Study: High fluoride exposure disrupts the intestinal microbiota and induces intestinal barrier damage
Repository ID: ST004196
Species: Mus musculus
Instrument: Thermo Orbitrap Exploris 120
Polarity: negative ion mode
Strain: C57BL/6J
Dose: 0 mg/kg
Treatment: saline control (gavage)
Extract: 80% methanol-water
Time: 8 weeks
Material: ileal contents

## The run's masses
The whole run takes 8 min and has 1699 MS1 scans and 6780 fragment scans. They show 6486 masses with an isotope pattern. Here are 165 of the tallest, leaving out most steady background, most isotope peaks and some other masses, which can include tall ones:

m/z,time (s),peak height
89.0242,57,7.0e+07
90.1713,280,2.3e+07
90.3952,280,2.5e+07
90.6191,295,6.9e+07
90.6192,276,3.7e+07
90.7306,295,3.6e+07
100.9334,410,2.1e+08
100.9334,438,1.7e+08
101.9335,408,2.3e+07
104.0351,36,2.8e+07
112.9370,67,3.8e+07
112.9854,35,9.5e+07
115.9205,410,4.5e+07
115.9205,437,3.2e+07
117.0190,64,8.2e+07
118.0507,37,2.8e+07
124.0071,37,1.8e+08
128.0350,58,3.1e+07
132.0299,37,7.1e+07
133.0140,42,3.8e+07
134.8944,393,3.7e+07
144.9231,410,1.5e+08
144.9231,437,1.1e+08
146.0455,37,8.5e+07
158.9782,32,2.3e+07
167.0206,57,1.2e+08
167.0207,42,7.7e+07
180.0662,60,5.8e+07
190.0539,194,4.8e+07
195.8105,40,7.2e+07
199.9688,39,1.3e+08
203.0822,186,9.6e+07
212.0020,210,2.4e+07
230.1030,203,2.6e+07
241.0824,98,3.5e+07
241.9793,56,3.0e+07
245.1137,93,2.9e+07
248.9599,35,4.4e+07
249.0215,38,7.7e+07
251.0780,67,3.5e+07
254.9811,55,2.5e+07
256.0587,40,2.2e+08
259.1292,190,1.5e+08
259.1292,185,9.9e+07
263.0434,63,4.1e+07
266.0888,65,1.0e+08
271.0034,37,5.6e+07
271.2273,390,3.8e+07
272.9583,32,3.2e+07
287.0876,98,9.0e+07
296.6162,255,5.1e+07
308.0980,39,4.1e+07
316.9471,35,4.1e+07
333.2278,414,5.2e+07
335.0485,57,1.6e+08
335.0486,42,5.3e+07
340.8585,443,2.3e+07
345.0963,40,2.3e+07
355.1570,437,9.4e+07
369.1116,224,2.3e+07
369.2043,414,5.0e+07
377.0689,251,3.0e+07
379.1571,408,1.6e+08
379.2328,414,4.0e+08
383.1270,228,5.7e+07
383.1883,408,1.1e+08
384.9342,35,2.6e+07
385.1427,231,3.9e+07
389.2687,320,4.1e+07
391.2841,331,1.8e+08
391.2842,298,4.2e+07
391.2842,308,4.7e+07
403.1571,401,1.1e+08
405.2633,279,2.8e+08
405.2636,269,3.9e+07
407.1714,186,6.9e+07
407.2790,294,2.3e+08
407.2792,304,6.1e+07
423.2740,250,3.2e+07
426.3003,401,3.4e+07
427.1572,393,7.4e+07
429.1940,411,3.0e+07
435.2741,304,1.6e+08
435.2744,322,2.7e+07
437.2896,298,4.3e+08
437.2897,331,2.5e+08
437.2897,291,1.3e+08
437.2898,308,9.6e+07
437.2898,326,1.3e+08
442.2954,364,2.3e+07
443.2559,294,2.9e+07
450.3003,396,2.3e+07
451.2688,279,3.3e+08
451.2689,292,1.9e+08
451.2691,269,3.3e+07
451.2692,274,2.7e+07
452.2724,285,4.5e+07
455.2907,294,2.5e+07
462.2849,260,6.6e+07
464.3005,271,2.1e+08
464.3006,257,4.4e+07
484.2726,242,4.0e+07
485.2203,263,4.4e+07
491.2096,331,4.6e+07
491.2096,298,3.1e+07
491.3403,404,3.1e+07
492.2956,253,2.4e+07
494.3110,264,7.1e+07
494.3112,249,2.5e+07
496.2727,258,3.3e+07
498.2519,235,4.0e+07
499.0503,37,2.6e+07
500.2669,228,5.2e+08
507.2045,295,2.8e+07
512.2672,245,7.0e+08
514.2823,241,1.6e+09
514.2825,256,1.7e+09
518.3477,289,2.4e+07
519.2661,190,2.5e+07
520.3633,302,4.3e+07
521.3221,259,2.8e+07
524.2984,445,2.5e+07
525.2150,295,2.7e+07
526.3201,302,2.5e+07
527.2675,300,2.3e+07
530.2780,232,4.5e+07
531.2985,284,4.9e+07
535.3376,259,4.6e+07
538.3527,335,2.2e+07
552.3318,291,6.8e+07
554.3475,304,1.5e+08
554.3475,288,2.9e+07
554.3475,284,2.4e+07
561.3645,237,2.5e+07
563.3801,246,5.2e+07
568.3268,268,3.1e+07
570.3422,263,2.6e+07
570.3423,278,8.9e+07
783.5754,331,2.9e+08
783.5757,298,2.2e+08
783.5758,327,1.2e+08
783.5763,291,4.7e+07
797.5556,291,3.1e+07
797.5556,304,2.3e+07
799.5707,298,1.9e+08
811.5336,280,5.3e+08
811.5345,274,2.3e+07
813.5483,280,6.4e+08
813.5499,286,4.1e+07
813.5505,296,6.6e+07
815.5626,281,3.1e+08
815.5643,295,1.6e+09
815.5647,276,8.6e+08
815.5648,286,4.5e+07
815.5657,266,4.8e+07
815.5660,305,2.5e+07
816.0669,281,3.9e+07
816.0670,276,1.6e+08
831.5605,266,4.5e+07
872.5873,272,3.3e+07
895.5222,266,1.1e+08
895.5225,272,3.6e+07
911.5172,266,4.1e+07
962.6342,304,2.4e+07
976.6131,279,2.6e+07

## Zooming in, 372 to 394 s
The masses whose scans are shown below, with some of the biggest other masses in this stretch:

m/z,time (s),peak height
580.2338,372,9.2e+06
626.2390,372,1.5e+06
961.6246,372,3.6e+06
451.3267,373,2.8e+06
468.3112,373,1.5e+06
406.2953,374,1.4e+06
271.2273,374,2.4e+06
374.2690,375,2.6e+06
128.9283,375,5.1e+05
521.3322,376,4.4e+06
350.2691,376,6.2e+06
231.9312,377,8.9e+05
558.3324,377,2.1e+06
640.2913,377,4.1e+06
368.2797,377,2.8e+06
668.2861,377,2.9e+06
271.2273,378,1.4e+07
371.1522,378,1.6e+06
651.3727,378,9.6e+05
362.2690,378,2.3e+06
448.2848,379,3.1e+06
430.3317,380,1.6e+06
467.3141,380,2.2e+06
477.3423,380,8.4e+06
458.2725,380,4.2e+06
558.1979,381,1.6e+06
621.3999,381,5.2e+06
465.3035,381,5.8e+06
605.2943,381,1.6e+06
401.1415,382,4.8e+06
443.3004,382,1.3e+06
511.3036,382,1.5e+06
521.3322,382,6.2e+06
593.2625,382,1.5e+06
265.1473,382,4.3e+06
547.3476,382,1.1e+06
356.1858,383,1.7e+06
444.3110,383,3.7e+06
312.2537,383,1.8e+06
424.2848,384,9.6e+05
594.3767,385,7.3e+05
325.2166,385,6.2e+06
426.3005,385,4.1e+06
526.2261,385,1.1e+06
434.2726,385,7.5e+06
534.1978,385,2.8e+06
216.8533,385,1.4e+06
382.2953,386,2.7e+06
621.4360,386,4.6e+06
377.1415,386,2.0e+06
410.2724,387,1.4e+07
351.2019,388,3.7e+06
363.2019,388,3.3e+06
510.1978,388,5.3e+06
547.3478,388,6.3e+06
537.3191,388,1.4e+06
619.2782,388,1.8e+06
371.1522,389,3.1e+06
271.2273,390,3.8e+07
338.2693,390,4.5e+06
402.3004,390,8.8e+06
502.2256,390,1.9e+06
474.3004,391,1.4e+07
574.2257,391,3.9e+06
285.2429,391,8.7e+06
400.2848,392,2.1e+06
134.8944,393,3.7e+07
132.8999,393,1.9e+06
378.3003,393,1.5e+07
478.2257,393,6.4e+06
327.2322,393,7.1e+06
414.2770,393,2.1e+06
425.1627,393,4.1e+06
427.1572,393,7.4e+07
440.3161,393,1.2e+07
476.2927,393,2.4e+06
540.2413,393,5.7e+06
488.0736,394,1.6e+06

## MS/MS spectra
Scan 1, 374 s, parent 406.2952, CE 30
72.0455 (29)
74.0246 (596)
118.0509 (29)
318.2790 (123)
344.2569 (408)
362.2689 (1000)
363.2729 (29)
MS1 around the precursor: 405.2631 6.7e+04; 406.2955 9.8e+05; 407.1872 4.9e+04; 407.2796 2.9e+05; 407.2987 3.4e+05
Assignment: Ion C24H40NO4-, likely [M-H]- of C24H41NO4; structure open. Likely class: Carboxylic acids and derivatives.
Peak assignments: 362.2689 C22H36NO3- (C2H4O lost) | 318.2790 C21H36NO- (C3H4O3 lost) | 74.0246 C2H4NO2-

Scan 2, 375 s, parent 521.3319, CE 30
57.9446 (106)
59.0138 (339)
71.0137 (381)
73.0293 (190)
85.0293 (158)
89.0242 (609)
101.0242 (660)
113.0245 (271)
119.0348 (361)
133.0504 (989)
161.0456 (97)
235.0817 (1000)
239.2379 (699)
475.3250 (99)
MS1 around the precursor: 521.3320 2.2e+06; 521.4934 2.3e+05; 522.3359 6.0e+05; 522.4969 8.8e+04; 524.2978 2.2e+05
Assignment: No annotation.

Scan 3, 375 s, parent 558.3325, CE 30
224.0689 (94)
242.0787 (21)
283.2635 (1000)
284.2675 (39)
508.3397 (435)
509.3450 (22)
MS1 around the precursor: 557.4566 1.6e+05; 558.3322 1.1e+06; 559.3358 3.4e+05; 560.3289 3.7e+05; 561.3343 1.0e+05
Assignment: Likely the lipid LPC 18:0 (C26H54NO7P, [M+Cl]-).
Peak assignments: 283.2635 C18H35O2-

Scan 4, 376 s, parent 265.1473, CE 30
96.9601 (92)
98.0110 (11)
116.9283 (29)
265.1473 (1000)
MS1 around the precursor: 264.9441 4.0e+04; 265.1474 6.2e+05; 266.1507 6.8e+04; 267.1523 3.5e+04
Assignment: Ion C12H25O4S-, likely [M-H]- of C12H26O4S; structure open. Likely class: Organic sulfuric acids and derivatives.
Peak assignments: 265.1473 precursor | 96.9601 HO4S-

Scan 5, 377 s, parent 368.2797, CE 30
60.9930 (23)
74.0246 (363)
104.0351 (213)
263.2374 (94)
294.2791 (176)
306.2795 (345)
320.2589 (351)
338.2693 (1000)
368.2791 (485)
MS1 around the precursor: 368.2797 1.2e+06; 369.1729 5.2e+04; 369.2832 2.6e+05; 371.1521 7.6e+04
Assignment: Ion C21H38NO4-, likely [M-H]- of C21H39NO4; structure open. Likely class: Carboxylic acids and derivatives.
Peak assignments: 368.2791 precursor | 338.2693 C20H36NO3- (CH2O lost) | 320.2589 C20H34NO2- (CH4O2 lost) | 306.2795 C20H36NO- (CH2O3 lost) | 294.2791 C19H36NO- (C2H2O3 lost) | 263.2374 C18H31O- | 104.0351 C3H6NO3- | 74.0246 C2H4NO2-

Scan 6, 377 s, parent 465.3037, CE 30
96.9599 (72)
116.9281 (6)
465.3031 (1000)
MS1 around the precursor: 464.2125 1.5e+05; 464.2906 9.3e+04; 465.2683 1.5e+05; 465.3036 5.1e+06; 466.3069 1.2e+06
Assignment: [M-H]- of C27H46O4S; probably cholesterol sulfate, CC(C)CCCC(C)C1CCC2C3CC=C4CC(OS(=O)(=O)O)CCC4(C)C3CCC12C or a near isomer. Likely class: Steroids and steroid derivatives.
Possible structures for C27H46O4S [M-H]- (probability): 0.44 cholesterol sulfate, CC(C)CCCC(C)C1CCC2C3CC=C4CC(OS(=O)(=O)O)CCC4(C)C3CCC12C | 0.06 CC(CCC(C)(C)C)C1CCC2C3CC=C4CC(OS(=O)(=O)O)CCC4(C)C3CCC12C | 0.03 CC(C)CCCC(C)C1CC2C3CC=C4CC(OS(=O)(=O)O)CCC4(C)C3CCC2(C)C1 | 0.47 something else
Peak assignments: 465.3031 precursor | 96.9599 HO4S-

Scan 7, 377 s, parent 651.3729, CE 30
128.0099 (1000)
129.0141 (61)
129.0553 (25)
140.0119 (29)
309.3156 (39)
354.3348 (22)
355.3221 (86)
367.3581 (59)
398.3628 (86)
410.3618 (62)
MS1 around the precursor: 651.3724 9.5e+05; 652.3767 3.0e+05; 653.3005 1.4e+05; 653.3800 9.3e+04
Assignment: Tentative formulas, best first: C29H56N4O10P-, score 0.30.

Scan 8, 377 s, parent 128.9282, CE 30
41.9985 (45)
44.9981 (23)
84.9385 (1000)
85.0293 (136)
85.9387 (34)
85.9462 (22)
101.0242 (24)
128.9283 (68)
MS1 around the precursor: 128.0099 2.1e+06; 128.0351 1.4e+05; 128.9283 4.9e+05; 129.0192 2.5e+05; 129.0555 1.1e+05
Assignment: Reads as inorganic or metal-containing ion.

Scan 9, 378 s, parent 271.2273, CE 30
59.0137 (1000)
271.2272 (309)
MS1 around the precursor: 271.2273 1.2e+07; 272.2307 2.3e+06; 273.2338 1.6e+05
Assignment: The ion is C16H31O3-. A better scan would help confirm this.
Peak assignments: 271.2272 precursor | 59.0137 C2H3O2-

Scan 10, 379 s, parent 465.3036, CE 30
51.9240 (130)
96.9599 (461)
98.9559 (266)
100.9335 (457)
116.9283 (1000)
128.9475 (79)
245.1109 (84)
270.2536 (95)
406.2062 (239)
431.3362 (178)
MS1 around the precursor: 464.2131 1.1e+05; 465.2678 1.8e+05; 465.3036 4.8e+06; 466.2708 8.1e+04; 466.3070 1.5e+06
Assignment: Ion formula probably C27H45O4S-. Much of the strong signal is not assigned to this ion.

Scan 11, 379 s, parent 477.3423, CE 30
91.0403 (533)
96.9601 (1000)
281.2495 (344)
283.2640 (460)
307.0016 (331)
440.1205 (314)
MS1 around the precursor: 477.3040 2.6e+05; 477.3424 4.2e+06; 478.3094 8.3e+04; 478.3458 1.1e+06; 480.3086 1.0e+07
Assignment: Ion formula probably C25H49O8-. Much of the strong signal is not assigned to this ion.

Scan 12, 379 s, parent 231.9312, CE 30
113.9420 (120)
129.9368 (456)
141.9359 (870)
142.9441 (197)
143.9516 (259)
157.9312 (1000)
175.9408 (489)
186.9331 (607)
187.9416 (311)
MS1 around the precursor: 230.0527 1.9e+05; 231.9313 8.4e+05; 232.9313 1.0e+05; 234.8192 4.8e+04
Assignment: Reads as inorganic or metal-containing ion.

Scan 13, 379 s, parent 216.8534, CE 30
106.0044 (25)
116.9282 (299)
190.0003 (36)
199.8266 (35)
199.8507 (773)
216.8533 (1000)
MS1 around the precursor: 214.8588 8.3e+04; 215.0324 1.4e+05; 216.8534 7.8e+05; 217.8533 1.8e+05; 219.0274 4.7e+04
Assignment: Reads as inorganic or metal-containing ion.

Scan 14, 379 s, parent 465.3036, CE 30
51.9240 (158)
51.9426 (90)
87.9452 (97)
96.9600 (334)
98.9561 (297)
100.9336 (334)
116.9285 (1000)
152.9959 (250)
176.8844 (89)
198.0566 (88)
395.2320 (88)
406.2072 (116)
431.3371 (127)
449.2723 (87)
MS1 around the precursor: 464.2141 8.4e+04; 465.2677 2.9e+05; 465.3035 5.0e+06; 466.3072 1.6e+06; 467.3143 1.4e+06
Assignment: Ion formula probably C27H45O4S-. Much of the strong signal is not assigned to this ion.

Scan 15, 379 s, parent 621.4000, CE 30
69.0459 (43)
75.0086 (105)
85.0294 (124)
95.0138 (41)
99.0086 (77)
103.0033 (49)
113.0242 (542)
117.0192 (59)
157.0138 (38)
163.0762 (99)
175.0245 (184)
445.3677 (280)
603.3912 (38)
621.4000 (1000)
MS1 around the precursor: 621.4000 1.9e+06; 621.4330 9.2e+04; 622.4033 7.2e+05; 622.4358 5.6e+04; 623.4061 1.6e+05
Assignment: The ion is C35H57O9-.
Peak assignments: 621.4000 precursor | 445.3677 C29H49O3- | 175.0245 C6H7O6- | 163.0762 C10H11O2- | 157.0138 C6H5O5- | 117.0192 C4H5O4- | 113.0242 C5H5O3- | 103.0033 C3H3O4- | 99.0086 C4H3O3- | 95.0138 C5H3O2- | 85.0294 C4H5O2- | 75.0086 C2H3O3-

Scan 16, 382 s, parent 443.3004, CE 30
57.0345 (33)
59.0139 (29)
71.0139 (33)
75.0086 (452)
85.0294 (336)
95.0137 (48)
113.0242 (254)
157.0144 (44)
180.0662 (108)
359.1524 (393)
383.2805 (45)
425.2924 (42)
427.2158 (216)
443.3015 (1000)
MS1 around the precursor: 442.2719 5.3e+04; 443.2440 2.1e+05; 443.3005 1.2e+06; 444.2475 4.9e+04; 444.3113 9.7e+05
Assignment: The ion is C24H43O7-.
Peak assignments: 443.3015 precursor | 383.2805 C22H39O5- (C2H4O2 lost) | 157.0144 C6H5O5- | 113.0242 C5H5O3- | 95.0137 C5H3O2- | 85.0294 C4H5O2- | 75.0086 C2H3O3- | 71.0139 C3H3O2- | 59.0139 C2H3O2- | 57.0345 C3H5O-

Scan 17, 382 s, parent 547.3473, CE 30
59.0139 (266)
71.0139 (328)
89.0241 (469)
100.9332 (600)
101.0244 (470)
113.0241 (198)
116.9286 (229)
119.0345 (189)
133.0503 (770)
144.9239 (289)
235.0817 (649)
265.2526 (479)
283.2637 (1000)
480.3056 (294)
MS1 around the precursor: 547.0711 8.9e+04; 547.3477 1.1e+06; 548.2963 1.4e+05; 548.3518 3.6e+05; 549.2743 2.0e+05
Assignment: The ion is C28H51O10-. A better scan would help confirm this.
Peak assignments: 283.2637 C18H35O2- | 265.2526 C18H33O- | 235.0817 C9H15O7- | 133.0503 C5H9O4- | 119.0345 C4H7O4- | 113.0241 C5H5O3- | 101.0244 C4H5O3- | 89.0241 C3H5O3- | 71.0139 C3H3O2- | 59.0139 C2H3O2-

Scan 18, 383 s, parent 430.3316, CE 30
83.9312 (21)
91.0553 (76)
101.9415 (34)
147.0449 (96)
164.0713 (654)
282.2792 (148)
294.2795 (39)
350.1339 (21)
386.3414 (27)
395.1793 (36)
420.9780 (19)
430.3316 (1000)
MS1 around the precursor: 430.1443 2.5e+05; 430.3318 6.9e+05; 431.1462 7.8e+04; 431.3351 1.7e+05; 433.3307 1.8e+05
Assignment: [M-H]- of C27H45NO3; probably N-Stearoyl phenylalanine, CCCCCCCCCCCCCCCCCC(=O)NC(Cc1ccccc1)C(=O)O or a near isomer. Likely class: Carboxylic acids and derivatives.
Peak assignments: 430.3316 precursor | 386.3414 C26H44NO- (CO2 lost) | 294.2795 C19H36NO- | 282.2792 C18H36NO- | 164.0713 C9H10NO2- | 147.0449 C9H7O2- | 91.0553 C7H7-

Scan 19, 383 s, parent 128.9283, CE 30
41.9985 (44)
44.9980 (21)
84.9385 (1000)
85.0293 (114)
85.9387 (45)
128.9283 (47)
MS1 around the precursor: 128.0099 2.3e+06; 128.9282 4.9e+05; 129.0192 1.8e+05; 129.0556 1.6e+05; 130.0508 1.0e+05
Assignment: Reads as inorganic or metal-containing ion.

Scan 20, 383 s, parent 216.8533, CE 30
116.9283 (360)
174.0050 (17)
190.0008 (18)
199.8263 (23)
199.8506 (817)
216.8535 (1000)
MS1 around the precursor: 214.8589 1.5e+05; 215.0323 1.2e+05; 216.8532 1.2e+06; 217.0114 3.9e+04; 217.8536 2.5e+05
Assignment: Reads as inorganic or metal-containing ion.

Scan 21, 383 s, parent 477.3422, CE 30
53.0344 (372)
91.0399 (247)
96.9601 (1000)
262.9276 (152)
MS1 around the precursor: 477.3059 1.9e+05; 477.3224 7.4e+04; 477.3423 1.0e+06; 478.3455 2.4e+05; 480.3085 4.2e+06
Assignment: Ion formula probably C25H49O8-. A better scan would help confirm this.

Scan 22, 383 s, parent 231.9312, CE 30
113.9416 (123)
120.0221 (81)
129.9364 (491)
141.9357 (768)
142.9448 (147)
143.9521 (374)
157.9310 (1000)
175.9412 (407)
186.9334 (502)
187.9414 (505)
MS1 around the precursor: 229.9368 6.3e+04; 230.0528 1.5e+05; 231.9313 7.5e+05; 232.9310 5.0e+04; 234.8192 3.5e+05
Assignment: Reads as inorganic or metal-containing ion.

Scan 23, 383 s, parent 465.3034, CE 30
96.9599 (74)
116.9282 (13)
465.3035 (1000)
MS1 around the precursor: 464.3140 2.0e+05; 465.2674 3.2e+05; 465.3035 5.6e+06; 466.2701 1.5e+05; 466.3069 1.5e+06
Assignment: [M-H]- of C27H46O4S; probably cholesterol sulfate, CC(C)CCCC(C)C1CCC2C3CC=C4CC(OS(=O)(=O)O)CCC4(C)C3CCC12C or a near isomer. Likely class: Steroids and steroid derivatives.
Possible structures for C27H46O4S [M-H]- (probability): 0.44 cholesterol sulfate, CC(C)CCCC(C)C1CCC2C3CC=C4CC(OS(=O)(=O)O)CCC4(C)C3CCC12C | 0.06 CC(CCC(C)(C)C)C1CCC2C3CC=C4CC(OS(=O)(=O)O)CCC4(C)C3CCC12C | 0.03 CC(C)CCCC(C)C1CC2C3CC=C4CC(OS(=O)(=O)O)CCC4(C)C3CCC2(C)C1 | 0.47 something else
Peak assignments: 465.3035 precursor | 96.9599 HO4S-

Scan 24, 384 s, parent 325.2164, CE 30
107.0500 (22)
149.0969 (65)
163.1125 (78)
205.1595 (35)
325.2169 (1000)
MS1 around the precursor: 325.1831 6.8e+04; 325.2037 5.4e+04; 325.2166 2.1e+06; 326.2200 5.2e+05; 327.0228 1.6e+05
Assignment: Ion C22H29O2-, likely [M-H]- of C22H30O2; structure open. Likely class: Benzene and substituted derivatives.
Possible structures for C22H30O2 [M-H]- (probability): 0.15 Cc1cc(Cc2cc(C)cc(C(C)(C)C)c2O)c(O)c(C(C)C)c1 | 0.06 2,4-ditert-butyl-6-[(2-hydroxy-5-methylphenyl)methyl]phenol, Cc1ccc(O)c(Cc2cc(C(C)(C)C)cc(C(C)(C)C)c2O)c1 | 0.03 2,6-ditert-butyl-4-[(2-hydroxy-5-methylphenyl)methyl]phenol, Cc1ccc(O)c(Cc2cc(C(C)(C)C)c(O)c(C(C)(C)C)c2)c1 | 0.76 something else
Peak assignments: 325.2169 precursor | 205.1595 C14H21O- | 163.1125 C11H15O- | 149.0969 C10H13O- | 107.0500 C7H7O-

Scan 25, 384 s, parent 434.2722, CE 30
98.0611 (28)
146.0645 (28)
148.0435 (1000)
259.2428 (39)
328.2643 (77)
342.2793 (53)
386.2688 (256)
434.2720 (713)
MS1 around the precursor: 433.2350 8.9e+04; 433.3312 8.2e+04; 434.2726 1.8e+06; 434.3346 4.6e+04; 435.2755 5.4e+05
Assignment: Level 3: related to the [M-H]- ion of Met-CDCA, CSCCC(NC(=O)CCC(C)C1CCC2C3C(O)CC4CC(O)CCC4(C)C3CCC12C)C(=O)O, with -C4H8O2 (-88.0524 Da). Formula C25H41NO3S, [M-H]-. Treat the relationship as a lead only.
Peak assignments: 434.2720 precursor | 386.2688 C24H36NO3- (CH4S lost) | 342.2793 C23H36NO- (C2H4O2S lost) | 328.2643 C22H34NO- | 148.0435 C5H10NO2S-

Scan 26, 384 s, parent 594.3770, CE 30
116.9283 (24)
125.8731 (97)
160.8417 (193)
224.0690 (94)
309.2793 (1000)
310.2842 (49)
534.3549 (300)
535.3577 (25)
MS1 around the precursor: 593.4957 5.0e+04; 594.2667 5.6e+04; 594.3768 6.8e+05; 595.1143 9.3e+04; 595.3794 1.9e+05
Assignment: lysophosphatidylcholine; LPC 20:1; C28H56NO7P; [M+HCOO]-.
Peak assignments: 534.3549 C27H53NO7P- (C2H4O2 lost) | 309.2793 C20H37O2- | 224.0690 C7H15NO5P-

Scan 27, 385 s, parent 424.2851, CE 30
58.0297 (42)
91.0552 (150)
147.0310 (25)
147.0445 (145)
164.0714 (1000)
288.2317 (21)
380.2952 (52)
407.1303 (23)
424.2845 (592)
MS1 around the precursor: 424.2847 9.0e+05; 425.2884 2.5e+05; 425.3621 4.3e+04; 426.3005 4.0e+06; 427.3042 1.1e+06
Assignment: A weak lead: FA 18:3 amide of phenylalanine, C27H39NO3, [M-H]-.
Peak assignments: 424.2845 precursor | 380.2952 C26H38NO- (CO2 lost) | 164.0714 C9H10NO2- | 147.0445 C9H7O2- | 91.0552 C7H7- | 58.0297 C2H4NO-

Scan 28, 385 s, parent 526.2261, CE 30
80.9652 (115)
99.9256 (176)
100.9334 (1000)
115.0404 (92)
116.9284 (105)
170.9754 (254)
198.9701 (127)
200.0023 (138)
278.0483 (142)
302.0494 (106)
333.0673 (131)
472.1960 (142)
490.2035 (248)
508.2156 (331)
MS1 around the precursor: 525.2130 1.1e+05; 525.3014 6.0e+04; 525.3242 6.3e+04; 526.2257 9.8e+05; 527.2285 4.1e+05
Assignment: Mass differences fit H2O to 508.2156.

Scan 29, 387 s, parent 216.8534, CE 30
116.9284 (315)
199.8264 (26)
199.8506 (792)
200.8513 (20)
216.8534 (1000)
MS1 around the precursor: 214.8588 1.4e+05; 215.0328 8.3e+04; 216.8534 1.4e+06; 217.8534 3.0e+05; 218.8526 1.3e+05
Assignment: Reads as inorganic or metal-containing ion.

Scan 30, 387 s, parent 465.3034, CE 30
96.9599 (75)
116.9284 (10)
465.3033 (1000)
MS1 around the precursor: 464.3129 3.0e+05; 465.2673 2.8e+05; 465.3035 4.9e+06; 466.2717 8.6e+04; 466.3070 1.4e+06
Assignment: [M-H]- of C27H46O4S; probably cholesterol sulfate, CC(C)CCCC(C)C1CCC2C3CC=C4CC(OS(=O)(=O)O)CCC4(C)C3CCC12C or a near isomer. Likely class: Steroids and steroid derivatives.
Possible structures for C27H46O4S [M-H]- (probability): 0.44 cholesterol sulfate, CC(C)CCCC(C)C1CCC2C3CC=C4CC(OS(=O)(=O)O)CCC4(C)C3CCC12C | 0.06 CC(CCC(C)(C)C)C1CCC2C3CC=C4CC(OS(=O)(=O)O)CCC4(C)C3CCC12C | 0.03 CC(C)CCCC(C)C1CC2C3CC=C4CC(OS(=O)(=O)O)CCC4(C)C3CCC2(C)C1 | 0.47 something else
Peak assignments: 465.3033 precursor | 96.9599 HO4S-

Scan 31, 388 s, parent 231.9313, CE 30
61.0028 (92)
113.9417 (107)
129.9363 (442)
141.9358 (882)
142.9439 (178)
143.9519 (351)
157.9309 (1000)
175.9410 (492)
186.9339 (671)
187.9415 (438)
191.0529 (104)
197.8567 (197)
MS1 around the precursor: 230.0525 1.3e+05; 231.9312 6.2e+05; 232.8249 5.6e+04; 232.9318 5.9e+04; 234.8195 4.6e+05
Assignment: Reads as inorganic or metal-containing ion.

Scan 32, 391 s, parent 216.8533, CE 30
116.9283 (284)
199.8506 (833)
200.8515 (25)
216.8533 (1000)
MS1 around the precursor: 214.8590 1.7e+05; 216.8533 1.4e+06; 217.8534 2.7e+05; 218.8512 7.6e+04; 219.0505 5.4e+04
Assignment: Reads as inorganic or metal-containing ion.

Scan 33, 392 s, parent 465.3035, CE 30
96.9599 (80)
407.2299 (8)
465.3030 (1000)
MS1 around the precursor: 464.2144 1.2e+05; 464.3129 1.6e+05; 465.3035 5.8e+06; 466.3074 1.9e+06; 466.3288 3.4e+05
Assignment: [M-H]- of C27H46O4S; probably cholesterol sulfate, CC(C)CCCC(C)C1CCC2C3CC=C4CC(OS(=O)(=O)O)CCC4(C)C3CCC12C or a near isomer. Likely class: Steroids and steroid derivatives. A better scan would help confirm this.
Possible structures for C27H46O4S [M-H]- (probability): 0.39 cholesterol sulfate, CC(C)CCCC(C)C1CCC2C3CC=C4CC(OS(=O)(=O)O)CCC4(C)C3CCC12C | 0.05 CC(CCC(C)(C)C)C1CCC2C3CC=C4CC(OS(=O)(=O)O)CCC4(C)C3CCC12C | 0.03 CC(C)CCCC(C)C1CC2C3CC=C4CC(OS(=O)(=O)O)CCC4(C)C3CCC2(C)C1 | 0.53 something else
Peak assignments: 465.3030 precursor | 96.9599 HO4S-

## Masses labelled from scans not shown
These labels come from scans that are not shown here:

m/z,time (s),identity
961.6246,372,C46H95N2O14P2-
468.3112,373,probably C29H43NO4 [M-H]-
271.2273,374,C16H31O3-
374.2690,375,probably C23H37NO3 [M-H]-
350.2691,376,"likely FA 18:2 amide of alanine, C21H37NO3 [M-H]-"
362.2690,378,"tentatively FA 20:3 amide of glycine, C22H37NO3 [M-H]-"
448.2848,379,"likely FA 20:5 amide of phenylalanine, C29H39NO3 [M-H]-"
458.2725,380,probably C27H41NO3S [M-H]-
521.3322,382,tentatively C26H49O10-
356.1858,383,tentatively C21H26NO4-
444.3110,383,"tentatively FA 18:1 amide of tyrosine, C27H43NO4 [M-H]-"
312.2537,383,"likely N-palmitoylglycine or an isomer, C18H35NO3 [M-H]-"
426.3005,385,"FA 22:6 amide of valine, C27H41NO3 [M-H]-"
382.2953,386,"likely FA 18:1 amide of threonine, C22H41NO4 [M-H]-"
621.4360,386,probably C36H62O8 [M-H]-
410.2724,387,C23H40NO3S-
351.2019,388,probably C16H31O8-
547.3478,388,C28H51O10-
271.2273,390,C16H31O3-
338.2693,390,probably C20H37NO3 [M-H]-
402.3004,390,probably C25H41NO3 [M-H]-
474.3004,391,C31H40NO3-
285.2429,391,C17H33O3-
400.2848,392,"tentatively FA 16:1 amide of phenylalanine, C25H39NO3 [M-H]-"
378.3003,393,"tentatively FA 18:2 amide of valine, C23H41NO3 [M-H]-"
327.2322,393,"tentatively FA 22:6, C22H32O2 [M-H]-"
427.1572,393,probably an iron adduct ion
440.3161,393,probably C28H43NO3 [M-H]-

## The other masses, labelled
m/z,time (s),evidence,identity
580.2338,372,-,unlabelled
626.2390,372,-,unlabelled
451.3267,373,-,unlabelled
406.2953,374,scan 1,probably C24H41NO4 [M-H]-
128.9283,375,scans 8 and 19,probably an inorganic or metal-containing ion
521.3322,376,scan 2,unlabelled
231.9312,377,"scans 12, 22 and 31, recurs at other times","probably an inorganic or metal-containing ion (perhaps background, or a peak's tail)"
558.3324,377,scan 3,"likely LPC 18:0, C26H54NO7P [M+Cl]-"
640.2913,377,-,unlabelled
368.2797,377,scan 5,probably C21H39NO4 [M-H]-
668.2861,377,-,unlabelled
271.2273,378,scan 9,probably C16H31O3-
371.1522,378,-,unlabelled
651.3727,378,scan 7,unlabelled
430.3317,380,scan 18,"likely N-Stearoyl phenylalanine or an isomer, C27H45NO3 [M-H]-"
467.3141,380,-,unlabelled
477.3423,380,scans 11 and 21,tentatively C25H49O8- (the spectrum may be mixed)
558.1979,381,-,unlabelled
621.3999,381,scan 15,C35H57O9-
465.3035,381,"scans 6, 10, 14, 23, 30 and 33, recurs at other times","likely cholesterol sulfate or an isomer, C27H46O4S [M-H]- (perhaps background, or a peak's tail)"
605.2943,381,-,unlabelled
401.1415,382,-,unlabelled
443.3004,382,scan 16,C24H43O7-
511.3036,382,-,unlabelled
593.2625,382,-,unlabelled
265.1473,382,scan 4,probably C12H26O4S [M-H]-
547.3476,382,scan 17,probably C28H51O10-
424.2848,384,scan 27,"tentatively FA 18:3 amide of phenylalanine, C27H39NO3 [M-H]-"
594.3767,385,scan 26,"LPC 20:1, C28H56NO7P [M+HCOO]-"
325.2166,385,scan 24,probably C22H30O2 [M-H]-
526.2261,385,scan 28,unlabelled
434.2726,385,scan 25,probably C25H41NO3S [M-H]-
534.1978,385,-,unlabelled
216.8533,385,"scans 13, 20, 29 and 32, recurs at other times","probably an inorganic or metal-containing ion (perhaps background, or a peak's tail)"
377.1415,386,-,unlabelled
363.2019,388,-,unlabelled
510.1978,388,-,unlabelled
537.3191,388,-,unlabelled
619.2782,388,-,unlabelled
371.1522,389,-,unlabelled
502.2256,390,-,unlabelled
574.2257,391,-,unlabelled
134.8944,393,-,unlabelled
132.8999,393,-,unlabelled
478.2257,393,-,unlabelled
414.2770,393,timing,probably [M+Cl]- of the molecule that gives 378.3003 (tentatively FA 18:2 amide of valine)
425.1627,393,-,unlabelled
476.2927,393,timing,probably [M+Cl]- of the molecule that gives 440.3161 (C28H43NO3)
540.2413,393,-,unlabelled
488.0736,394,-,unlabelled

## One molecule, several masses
- At 393 s, 2 masses probably come from one molecule, tentatively FA 18:2 amide of valine (C23H41NO3): 378.3003 [M-H]- and 414.2770 [M+Cl]-.
- At 393 s, 2 masses probably come from one molecule, C28H43NO3: 440.3161 [M-H]- and 476.2927 [M+Cl]-.